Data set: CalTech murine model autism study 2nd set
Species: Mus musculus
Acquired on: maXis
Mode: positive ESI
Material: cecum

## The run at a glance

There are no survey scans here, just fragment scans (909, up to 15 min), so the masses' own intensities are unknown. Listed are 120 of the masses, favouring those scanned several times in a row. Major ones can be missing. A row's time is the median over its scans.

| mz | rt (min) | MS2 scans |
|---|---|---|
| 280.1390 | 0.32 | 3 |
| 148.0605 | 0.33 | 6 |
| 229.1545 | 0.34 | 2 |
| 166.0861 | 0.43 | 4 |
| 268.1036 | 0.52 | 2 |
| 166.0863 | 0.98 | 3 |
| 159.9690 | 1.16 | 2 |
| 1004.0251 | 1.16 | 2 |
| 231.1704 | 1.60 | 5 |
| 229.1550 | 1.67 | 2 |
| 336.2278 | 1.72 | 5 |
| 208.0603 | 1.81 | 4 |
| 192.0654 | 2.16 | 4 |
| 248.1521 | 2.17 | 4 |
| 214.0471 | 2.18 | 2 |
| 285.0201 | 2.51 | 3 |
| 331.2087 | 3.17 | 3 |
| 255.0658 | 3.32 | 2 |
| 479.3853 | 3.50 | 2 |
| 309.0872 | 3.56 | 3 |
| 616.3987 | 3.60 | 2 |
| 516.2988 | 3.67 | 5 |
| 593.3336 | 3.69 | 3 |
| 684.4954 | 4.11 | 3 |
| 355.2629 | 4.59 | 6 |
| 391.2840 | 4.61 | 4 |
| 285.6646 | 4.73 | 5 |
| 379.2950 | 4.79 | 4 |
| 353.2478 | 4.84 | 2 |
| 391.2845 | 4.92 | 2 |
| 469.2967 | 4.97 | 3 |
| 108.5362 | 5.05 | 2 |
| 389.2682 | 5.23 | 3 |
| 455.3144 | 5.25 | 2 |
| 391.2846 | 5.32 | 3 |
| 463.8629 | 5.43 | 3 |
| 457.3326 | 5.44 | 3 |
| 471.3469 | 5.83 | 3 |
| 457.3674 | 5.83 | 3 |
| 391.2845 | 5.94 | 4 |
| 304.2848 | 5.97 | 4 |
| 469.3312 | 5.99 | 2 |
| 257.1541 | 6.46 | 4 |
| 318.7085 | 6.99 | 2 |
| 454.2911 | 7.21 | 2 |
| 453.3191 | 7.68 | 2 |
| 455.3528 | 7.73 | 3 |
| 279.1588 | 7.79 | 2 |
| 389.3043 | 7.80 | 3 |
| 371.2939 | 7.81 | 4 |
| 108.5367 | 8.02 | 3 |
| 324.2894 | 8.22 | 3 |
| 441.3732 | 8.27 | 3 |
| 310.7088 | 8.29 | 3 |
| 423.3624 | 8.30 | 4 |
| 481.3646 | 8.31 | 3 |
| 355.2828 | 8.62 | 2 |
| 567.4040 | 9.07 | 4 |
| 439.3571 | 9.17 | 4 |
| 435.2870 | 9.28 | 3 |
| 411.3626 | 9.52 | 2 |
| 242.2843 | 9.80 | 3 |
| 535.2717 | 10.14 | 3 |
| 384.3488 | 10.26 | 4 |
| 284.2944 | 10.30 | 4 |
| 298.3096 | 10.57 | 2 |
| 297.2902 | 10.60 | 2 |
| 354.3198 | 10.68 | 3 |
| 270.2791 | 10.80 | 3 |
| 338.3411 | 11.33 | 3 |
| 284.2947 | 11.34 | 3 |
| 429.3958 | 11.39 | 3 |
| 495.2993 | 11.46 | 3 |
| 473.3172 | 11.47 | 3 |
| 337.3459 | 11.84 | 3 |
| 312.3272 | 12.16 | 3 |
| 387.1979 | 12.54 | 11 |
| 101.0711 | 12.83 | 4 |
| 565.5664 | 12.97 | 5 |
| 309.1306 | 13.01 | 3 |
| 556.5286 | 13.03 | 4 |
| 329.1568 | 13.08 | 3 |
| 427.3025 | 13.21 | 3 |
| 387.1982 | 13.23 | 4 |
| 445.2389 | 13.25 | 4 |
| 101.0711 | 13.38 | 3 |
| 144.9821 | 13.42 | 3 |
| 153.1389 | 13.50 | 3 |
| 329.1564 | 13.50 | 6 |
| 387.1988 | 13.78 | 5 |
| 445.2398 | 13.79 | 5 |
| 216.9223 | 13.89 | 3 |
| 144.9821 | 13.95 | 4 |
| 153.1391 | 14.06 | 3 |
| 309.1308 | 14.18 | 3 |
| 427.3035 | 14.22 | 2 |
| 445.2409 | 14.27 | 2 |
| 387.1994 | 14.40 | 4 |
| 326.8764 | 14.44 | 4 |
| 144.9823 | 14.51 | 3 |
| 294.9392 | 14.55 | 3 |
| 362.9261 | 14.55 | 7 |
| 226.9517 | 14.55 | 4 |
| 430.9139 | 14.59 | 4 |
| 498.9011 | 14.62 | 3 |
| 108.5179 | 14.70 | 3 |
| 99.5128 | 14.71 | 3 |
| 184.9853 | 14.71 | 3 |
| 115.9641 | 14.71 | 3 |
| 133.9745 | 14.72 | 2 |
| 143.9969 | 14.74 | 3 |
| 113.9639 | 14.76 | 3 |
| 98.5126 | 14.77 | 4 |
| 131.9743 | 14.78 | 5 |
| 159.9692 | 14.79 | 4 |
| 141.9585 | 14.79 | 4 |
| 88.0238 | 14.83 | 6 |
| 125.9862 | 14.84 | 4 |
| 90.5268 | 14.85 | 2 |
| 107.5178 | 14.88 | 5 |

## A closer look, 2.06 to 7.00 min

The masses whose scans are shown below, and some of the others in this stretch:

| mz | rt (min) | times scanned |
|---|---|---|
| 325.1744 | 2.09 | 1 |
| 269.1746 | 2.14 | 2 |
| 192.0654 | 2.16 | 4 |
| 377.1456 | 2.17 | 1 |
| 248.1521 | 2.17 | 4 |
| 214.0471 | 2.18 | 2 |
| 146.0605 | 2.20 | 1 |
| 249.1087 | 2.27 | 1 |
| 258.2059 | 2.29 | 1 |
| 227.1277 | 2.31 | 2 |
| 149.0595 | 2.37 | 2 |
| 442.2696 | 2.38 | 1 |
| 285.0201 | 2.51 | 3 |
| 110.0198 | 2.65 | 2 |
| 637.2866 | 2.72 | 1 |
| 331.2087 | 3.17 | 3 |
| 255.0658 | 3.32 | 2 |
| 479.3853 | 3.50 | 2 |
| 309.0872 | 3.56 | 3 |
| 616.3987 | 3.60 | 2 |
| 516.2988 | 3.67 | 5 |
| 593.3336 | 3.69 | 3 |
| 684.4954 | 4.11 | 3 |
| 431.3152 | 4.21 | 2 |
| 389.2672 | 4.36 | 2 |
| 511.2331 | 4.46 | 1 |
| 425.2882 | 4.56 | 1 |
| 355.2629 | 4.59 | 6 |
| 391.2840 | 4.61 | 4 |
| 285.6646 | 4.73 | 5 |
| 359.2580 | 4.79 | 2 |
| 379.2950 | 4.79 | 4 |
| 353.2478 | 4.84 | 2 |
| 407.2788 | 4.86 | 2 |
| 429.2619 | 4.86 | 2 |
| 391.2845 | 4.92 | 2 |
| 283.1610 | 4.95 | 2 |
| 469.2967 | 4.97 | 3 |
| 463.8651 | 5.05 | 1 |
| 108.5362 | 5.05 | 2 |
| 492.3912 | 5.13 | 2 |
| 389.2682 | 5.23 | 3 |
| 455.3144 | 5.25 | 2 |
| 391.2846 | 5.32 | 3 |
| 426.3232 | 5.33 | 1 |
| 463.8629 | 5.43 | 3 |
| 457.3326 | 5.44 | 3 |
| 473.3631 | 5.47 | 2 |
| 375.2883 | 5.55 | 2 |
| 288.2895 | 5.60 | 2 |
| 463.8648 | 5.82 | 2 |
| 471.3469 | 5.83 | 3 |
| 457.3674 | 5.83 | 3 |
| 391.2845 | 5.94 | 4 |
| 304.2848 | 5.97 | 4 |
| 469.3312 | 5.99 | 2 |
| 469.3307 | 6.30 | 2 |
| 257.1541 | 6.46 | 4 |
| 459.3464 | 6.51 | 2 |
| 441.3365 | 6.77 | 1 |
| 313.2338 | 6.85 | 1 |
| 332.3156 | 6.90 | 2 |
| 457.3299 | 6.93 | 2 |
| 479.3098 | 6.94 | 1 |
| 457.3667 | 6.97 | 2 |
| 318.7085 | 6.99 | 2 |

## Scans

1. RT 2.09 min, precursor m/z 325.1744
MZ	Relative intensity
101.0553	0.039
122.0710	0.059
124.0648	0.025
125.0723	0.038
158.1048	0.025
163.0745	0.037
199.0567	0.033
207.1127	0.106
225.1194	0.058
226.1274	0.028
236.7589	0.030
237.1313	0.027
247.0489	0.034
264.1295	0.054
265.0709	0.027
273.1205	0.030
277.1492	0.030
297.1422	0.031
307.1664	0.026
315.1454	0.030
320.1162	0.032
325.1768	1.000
Losses from the precursor: C2H4 to 297.1422. Fragments with one fitting formula: 125.0723 C6H9N2O+.

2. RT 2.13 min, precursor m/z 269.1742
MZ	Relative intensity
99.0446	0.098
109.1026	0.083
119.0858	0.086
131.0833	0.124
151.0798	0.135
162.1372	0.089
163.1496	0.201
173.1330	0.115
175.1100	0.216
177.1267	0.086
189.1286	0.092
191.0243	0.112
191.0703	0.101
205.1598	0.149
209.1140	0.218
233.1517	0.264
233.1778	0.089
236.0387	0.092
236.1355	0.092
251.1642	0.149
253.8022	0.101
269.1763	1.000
Ion formula probably C15H25O4+.

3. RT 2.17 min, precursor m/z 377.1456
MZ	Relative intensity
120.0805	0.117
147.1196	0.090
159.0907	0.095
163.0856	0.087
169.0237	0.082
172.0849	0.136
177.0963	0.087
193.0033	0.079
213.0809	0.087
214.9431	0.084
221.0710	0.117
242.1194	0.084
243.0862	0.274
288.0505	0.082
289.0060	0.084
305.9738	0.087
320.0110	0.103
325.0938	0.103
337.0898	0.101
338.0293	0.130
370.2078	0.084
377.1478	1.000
Tentatively Riboflavin, Cc1cc2nc3c(=O)[nH]c(=O)nc-3n(CC(O)C(O)C(O)CO)c2cc1C or a related isomer (C17H20N4O6, [M+H]+).

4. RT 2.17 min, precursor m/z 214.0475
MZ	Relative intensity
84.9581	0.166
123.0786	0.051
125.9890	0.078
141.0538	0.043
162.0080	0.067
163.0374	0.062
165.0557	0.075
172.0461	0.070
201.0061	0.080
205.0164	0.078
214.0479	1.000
Ion formula probably C10H9NNaO3+. This ion alone may not settle the call.

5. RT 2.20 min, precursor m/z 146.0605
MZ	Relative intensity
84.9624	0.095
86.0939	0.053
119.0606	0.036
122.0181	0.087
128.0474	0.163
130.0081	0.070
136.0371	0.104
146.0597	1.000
Ion formula probably C9H8NO+. Possibly formed in the source.

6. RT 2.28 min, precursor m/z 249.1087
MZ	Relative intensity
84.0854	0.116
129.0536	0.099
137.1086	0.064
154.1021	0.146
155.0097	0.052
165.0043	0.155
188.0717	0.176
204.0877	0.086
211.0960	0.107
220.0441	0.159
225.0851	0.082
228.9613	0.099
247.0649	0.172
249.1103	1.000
Ion formula probably C12H18NaO4+. This ion alone may not settle the call.

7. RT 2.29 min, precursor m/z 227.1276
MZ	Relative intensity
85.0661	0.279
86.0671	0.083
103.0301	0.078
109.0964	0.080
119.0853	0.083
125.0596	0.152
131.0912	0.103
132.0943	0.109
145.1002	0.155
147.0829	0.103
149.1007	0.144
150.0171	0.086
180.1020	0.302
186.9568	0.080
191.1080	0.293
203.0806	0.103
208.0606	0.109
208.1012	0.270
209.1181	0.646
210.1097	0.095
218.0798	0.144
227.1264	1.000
C12H19O4+; most likely C12H18O4 as [M+H]+. No structure assigned.

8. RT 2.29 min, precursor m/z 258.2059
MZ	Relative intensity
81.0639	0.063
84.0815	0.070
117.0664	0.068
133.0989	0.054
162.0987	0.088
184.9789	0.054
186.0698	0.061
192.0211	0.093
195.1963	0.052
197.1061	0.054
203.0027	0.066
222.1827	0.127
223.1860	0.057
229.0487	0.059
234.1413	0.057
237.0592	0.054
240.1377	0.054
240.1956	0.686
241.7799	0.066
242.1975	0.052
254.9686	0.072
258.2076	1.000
C14H28NO3+; most likely C14H27NO3 as [M+H]+. No structure assigned. (p = 0.84).
Peaks:
m/z 258.2076 C14H28NO3+ (precursor)
m/z 240.1956 C14H26NO2+ (H2O lost)
m/z 84.0815 C5H10N+

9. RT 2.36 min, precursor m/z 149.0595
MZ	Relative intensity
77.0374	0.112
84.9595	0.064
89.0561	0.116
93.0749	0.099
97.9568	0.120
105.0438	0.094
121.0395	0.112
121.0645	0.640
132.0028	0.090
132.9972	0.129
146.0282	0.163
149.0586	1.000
C9H9O2+; most likely C9H8O2 as [M+H]+. No structure assigned.

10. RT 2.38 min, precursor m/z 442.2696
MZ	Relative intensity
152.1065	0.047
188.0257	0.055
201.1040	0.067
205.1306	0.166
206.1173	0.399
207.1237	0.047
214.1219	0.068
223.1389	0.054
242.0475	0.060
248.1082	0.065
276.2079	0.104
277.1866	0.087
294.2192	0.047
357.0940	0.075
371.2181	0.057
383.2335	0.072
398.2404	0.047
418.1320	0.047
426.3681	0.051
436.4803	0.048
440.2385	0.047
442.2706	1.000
C25H36N3O4+; most likely C25H35N3O4 as [M+H]+. No structure assigned. (p = 0.76). Class: Phenols. This scan alone may not settle the call.
Structure candidates for C25H35N3O4 [M+H]+, most likely first:
NCCCCN(CCCNC(=O)CCc1ccc(O)cc1)C(=O)CCc1ccc(O)cc1 (in silico), p=0.11
O=C(CCc1ccc(O)cc1)NCCCCNCCCNC(=O)CCc1ccc(O)cc1 (in silico), p=0.04
other, p=0.85
Peaks:
m/z 442.2706 C25H36N3O4+ (precursor)
m/z 383.2335 C23H31N2O3+ (C2H5NO lost)
m/z 371.2181 C21H29N3O3+•
m/z 294.2192 C16H28N3O2+
m/z 276.2079 C16H26N3O+
m/z 214.1219 C14H16NO+
m/z 206.1173 C12H16NO2+
m/z 201.1040 C12H13N2O+
m/z 152.1065 C9H14NO+

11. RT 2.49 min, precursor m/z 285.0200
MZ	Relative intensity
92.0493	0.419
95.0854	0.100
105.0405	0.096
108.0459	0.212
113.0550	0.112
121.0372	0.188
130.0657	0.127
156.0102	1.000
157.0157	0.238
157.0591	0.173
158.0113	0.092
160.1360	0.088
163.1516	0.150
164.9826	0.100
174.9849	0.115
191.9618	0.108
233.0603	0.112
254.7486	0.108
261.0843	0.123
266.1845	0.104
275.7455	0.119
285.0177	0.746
Fragments with one fitting formula: 130.0657 C9H8N+, 108.0459 C6H6NO+. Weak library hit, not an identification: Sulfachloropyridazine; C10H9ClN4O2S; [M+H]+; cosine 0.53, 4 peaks.

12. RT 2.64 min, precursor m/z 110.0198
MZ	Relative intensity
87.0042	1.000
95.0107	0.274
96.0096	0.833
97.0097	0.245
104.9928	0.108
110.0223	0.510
Likely inorganic or metal-containing ion. This scan alone may not settle the call. (p = 0.76)

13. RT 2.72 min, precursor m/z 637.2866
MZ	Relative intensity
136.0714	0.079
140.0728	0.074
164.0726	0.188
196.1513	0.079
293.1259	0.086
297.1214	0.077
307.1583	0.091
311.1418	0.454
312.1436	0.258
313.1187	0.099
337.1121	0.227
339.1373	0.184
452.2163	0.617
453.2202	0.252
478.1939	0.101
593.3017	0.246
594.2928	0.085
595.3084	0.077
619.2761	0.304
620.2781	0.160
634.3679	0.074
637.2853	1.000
C33H41N4O9+; most likely C33H40N4O9 as [M+H]+. No structure assigned. This scan alone may not settle the call. (p = 0.82).
Peaks:
m/z 637.2853 C33H41N4O9+ (precursor)
m/z 619.2761 C33H39N4O8+ (H2O lost)
m/z 593.3017 C32H41N4O7+ (CO2 lost)
m/z 478.1939 C23H30N2O9+•
m/z 339.1373 C24H19O2+
m/z 313.1187 C17H17N2O4+
m/z 312.1436 C15H22NO6+
m/z 136.0714 C3H10N3O3+

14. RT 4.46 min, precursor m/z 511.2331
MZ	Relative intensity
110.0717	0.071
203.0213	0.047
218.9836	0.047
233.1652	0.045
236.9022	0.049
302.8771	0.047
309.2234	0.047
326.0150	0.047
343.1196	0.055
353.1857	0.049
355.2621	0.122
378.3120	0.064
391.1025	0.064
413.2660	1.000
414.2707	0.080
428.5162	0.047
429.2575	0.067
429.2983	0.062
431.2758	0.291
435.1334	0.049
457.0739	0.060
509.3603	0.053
C24H40NaO8S+; most likely C24H40O8S as [M+Na]+. No structure assigned. (p = 0.83). Class: Steroids and steroid derivatives.
Peaks:
m/z 431.2758 C24H40NaO5+ (SO3 lost)
m/z 413.2660 C24H38NaO4+ (H2O4S lost)
m/z 203.0213 C4H11O7S+

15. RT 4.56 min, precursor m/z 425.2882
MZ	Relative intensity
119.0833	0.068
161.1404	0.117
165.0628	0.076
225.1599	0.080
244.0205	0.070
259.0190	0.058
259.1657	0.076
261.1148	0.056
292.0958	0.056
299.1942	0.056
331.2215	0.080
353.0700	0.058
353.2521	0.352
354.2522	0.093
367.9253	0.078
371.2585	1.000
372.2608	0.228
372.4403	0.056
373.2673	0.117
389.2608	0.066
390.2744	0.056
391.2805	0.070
C24H41O6+; most likely C24H40O6 as [M+H]+. No structure assigned. (p = 0.73). Class: Steroids and steroid derivatives.
Structure candidates for C24H40O6 [M+H]+, most likely first:
CC(CCC(=O)O)C1CCC2C3C(O)C(O)C4CC(O)CCC4(C)C3CC(O)C12C, p=0.07
CC(CCC(=O)O)C1CCC2C3C(O)C(O)C4CC(O)C(O)CC4(C)C3CCC12C, p=0.03
other, p=0.90
Peaks:
m/z 371.2585 C24H35O3+ (3 H2O lost)

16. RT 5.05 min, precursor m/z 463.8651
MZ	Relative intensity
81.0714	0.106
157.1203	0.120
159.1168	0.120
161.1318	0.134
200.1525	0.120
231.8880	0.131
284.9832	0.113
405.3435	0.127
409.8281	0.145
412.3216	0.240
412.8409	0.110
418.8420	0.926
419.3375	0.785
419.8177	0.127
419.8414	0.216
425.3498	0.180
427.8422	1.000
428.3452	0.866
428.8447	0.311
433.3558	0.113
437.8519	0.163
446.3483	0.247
Losses from the precursor: 2 H2O to 427.8422, CH3NO to 418.8420. Fragments with one fitting formula: 159.1168 C12H15+.

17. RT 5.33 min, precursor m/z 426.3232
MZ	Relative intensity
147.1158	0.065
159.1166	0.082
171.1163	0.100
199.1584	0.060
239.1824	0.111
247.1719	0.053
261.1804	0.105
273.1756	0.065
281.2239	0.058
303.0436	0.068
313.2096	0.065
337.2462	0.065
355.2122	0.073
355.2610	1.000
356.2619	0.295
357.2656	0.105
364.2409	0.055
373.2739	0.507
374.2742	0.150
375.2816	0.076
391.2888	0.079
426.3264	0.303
Tentatively cholic acid, CC(CCC(=O)O)C1CCC2C3C(O)CC4CC(O)CCC4(C)C3CC(O)C12C or a related isomer (C24H40O5, [M+NH4]+). (p = 0.69). Class: Steroids and steroid derivatives.
Structure candidates for C24H40O5 [M+NH4]+, most likely first:
cholic acid, CC(CCC(=O)O)C1CCC2C3C(O)CC4CC(O)CCC4(C)C3CC(O)C12C, p=0.10
1,3,12-Trihydroxycholan-24-oic acid, CC(CCC(=O)O)C1CCC2C3CCC4CC(O)CC(O)C4(C)C3CC(O)C12C, p=0.07
1beta,3alpha,7alpha-Trihydroxy-5beta-cholan-24-oic Acid, CC(CCC(=O)O)C1CCC2C3C(O)CC4CC(O)CC(O)C4(C)C3CCC12C, p=0.05
avicholic acid, CC(CCC(=O)O)C1C(O)CC2C3C(O)CC4CC(O)CCC4(C)C3CCC21C, p=0.04
other, p=0.74
Peaks:
m/z 426.3264 C24H44NO5+ (precursor)
m/z 373.2739 C24H37O3+ (2 H2O + NH3 lost)
m/z 355.2610 C24H35O2+
m/z 171.1163 C13H15+
m/z 159.1166 C12H15+

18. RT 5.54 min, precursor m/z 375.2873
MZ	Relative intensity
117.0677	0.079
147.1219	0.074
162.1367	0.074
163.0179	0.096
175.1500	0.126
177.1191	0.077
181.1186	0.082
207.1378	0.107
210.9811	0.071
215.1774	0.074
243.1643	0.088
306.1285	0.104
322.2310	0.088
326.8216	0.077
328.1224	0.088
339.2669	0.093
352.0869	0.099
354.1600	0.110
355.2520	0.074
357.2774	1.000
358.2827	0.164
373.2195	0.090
The ion is C24H39O3+. This scan alone may not settle the call. (p = 0.92).
Peaks:
m/z 357.2774 C24H37O2+ (H2O lost)
m/z 339.2669 C24H35O+ (2 H2O lost)
m/z 207.1378 C13H19O2+

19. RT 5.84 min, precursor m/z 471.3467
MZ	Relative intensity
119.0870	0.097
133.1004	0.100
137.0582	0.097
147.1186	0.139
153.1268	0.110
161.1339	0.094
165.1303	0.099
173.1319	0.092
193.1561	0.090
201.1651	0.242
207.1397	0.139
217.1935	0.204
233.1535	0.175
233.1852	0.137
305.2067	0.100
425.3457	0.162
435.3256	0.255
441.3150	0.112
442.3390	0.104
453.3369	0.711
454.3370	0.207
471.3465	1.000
C30H47O4+; most likely C30H46O4 as [M+H]+. No structure assigned.

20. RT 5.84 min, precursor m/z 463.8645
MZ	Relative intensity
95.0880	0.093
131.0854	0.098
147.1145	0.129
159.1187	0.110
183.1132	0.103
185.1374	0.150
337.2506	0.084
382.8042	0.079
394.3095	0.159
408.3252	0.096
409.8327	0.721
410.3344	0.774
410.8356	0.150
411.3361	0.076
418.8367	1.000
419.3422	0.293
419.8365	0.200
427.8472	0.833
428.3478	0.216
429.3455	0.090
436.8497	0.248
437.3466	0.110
Losses from the precursor: 3 H2O to 409.8327. Fragments with one fitting formula: 131.0854 C10H11+.

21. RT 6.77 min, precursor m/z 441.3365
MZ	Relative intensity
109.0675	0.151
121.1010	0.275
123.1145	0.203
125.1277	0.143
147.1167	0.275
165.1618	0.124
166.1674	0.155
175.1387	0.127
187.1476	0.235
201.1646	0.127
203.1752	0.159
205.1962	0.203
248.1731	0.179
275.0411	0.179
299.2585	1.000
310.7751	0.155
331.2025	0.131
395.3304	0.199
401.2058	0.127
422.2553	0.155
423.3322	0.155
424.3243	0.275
The ion is C29H45O3+.

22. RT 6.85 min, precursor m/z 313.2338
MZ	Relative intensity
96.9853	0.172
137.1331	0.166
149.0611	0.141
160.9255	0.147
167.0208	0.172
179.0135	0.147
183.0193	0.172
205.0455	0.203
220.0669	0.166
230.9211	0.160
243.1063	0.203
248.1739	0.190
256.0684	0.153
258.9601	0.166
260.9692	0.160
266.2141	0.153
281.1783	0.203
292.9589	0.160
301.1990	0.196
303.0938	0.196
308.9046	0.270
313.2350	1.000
Fragments with one fitting formula: 137.1331 C10H17+.

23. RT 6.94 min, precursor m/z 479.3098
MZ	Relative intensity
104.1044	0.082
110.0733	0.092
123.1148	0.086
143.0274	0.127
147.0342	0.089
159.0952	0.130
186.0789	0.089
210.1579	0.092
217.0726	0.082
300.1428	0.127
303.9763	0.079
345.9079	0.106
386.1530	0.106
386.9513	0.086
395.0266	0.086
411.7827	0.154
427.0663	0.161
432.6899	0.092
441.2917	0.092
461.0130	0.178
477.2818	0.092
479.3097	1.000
Ion formula probably C26H43N2O6+. This scan alone may not settle the call.

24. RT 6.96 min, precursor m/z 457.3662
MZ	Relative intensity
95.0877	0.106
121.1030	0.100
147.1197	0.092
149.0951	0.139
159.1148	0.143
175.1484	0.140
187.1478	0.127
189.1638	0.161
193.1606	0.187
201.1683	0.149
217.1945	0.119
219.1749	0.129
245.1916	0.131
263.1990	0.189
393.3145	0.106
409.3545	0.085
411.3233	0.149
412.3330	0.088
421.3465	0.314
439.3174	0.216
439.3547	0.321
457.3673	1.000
Ion formula probably C30H49O3+. (p = 0.84).
Peaks:
m/z 457.3673 C30H49O3+ (precursor)
m/z 439.3547 C30H47O2+ (H2O lost)
m/z 421.3465 C30H45O+ (2 H2O lost)
m/z 412.3330 C28H44O2+•
m/z 411.3233 C28H43O2+ (C2H6O lost)
m/z 393.3145 C28H41O+
m/z 263.1990 C17H27O2+
m/z 245.1916 C17H25O+
m/z 219.1749 C15H23O+
m/z 217.1945 C16H25+
m/z 189.1638 C14H21+
m/z 187.1478 C14H19+
m/z 175.1484 C13H19+
m/z 149.0951 C10H13O+

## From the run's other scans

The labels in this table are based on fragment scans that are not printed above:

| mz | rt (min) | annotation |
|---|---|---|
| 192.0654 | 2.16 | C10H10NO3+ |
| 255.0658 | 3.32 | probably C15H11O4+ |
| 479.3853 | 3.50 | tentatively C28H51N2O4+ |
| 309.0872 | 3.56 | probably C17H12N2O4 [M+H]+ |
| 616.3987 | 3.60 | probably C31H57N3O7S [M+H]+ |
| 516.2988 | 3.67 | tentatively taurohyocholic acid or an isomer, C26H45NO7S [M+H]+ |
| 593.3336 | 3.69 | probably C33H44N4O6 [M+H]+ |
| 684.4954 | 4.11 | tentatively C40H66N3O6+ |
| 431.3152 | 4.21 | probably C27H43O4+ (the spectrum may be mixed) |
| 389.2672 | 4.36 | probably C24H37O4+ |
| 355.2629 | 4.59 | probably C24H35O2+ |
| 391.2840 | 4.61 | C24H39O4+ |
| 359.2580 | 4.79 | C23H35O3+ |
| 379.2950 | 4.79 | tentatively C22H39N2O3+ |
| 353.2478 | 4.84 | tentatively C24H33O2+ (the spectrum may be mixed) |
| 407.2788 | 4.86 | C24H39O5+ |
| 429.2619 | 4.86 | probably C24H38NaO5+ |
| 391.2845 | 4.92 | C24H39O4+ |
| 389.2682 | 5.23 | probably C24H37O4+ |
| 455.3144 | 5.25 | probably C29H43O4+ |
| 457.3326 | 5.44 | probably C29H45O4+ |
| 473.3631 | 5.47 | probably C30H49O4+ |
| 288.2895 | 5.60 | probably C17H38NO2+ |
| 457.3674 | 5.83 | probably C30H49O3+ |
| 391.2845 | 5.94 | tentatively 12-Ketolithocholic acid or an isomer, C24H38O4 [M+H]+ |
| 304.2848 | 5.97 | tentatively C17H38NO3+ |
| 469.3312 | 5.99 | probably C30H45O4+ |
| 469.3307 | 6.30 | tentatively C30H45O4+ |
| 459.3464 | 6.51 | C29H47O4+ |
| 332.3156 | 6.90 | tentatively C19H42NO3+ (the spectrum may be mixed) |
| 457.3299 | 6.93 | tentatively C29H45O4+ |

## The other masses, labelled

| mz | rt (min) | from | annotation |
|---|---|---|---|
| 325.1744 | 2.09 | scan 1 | unlabelled |
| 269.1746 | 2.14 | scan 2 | tentatively C15H25O4+ |
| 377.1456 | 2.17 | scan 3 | tentatively Riboflavin or an isomer, C17H20N4O6 [M+H]+ |
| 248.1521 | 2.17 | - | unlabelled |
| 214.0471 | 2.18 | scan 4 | tentatively C10H9NNaO3+ |
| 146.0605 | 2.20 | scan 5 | tentatively C9H8NO+ |
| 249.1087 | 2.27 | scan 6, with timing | probably [M+Na]+ of the molecule that gives 227.1277 (C12H18O4) |
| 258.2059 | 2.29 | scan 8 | probably C14H27NO3 [M+H]+ |
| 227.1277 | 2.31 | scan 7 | probably C12H18O4 [M+H]+ |
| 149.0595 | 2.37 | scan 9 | probably C9H8O2 [M+H]+ |
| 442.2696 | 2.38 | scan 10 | probably C25H35N3O4 [M+H]+ |
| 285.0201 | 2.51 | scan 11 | unlabelled |
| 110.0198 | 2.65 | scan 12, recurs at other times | probably an inorganic or metal-containing ion (perhaps background, or a peak's tail) |
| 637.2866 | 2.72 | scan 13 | probably C33H40N4O9 [M+H]+ |
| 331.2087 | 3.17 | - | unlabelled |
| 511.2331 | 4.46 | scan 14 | probably C24H40O8S [M+Na]+ |
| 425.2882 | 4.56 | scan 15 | probably C24H40O6 [M+H]+ |
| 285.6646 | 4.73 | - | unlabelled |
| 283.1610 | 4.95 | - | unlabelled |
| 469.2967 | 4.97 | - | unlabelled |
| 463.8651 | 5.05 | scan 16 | unlabelled |
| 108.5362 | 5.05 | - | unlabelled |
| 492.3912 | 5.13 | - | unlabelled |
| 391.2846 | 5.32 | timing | probably [M+H-H2O]+ of the molecule that gives 426.3232 (tentatively cholic acid or an isomer) |
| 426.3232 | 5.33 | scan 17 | tentatively cholic acid or an isomer, C24H40O5 [M+NH4]+ |
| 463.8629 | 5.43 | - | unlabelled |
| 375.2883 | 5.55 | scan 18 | probably C24H39O3+ |
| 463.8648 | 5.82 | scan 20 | unlabelled |
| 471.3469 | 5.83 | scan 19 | probably C30H46O4 [M+H]+ |
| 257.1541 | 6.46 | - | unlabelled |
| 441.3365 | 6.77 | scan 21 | probably C29H45O3+ |
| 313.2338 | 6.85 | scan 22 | unlabelled |
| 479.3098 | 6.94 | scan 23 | tentatively C26H43N2O6+ |
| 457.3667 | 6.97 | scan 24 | tentatively C30H49O3+ |
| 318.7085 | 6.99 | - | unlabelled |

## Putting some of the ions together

- At 2.31 min, 2 masses probably come from one molecule, C12H18O4: 227.1277 [M+H]+ and 249.1087 [M+Na]+.
- At 5.33 min, 2 masses probably come from one molecule, tentatively cholic acid or an isomer (C24H40O5): 426.3232 [M+NH4]+ and 391.2846 [M+H-H2O]+.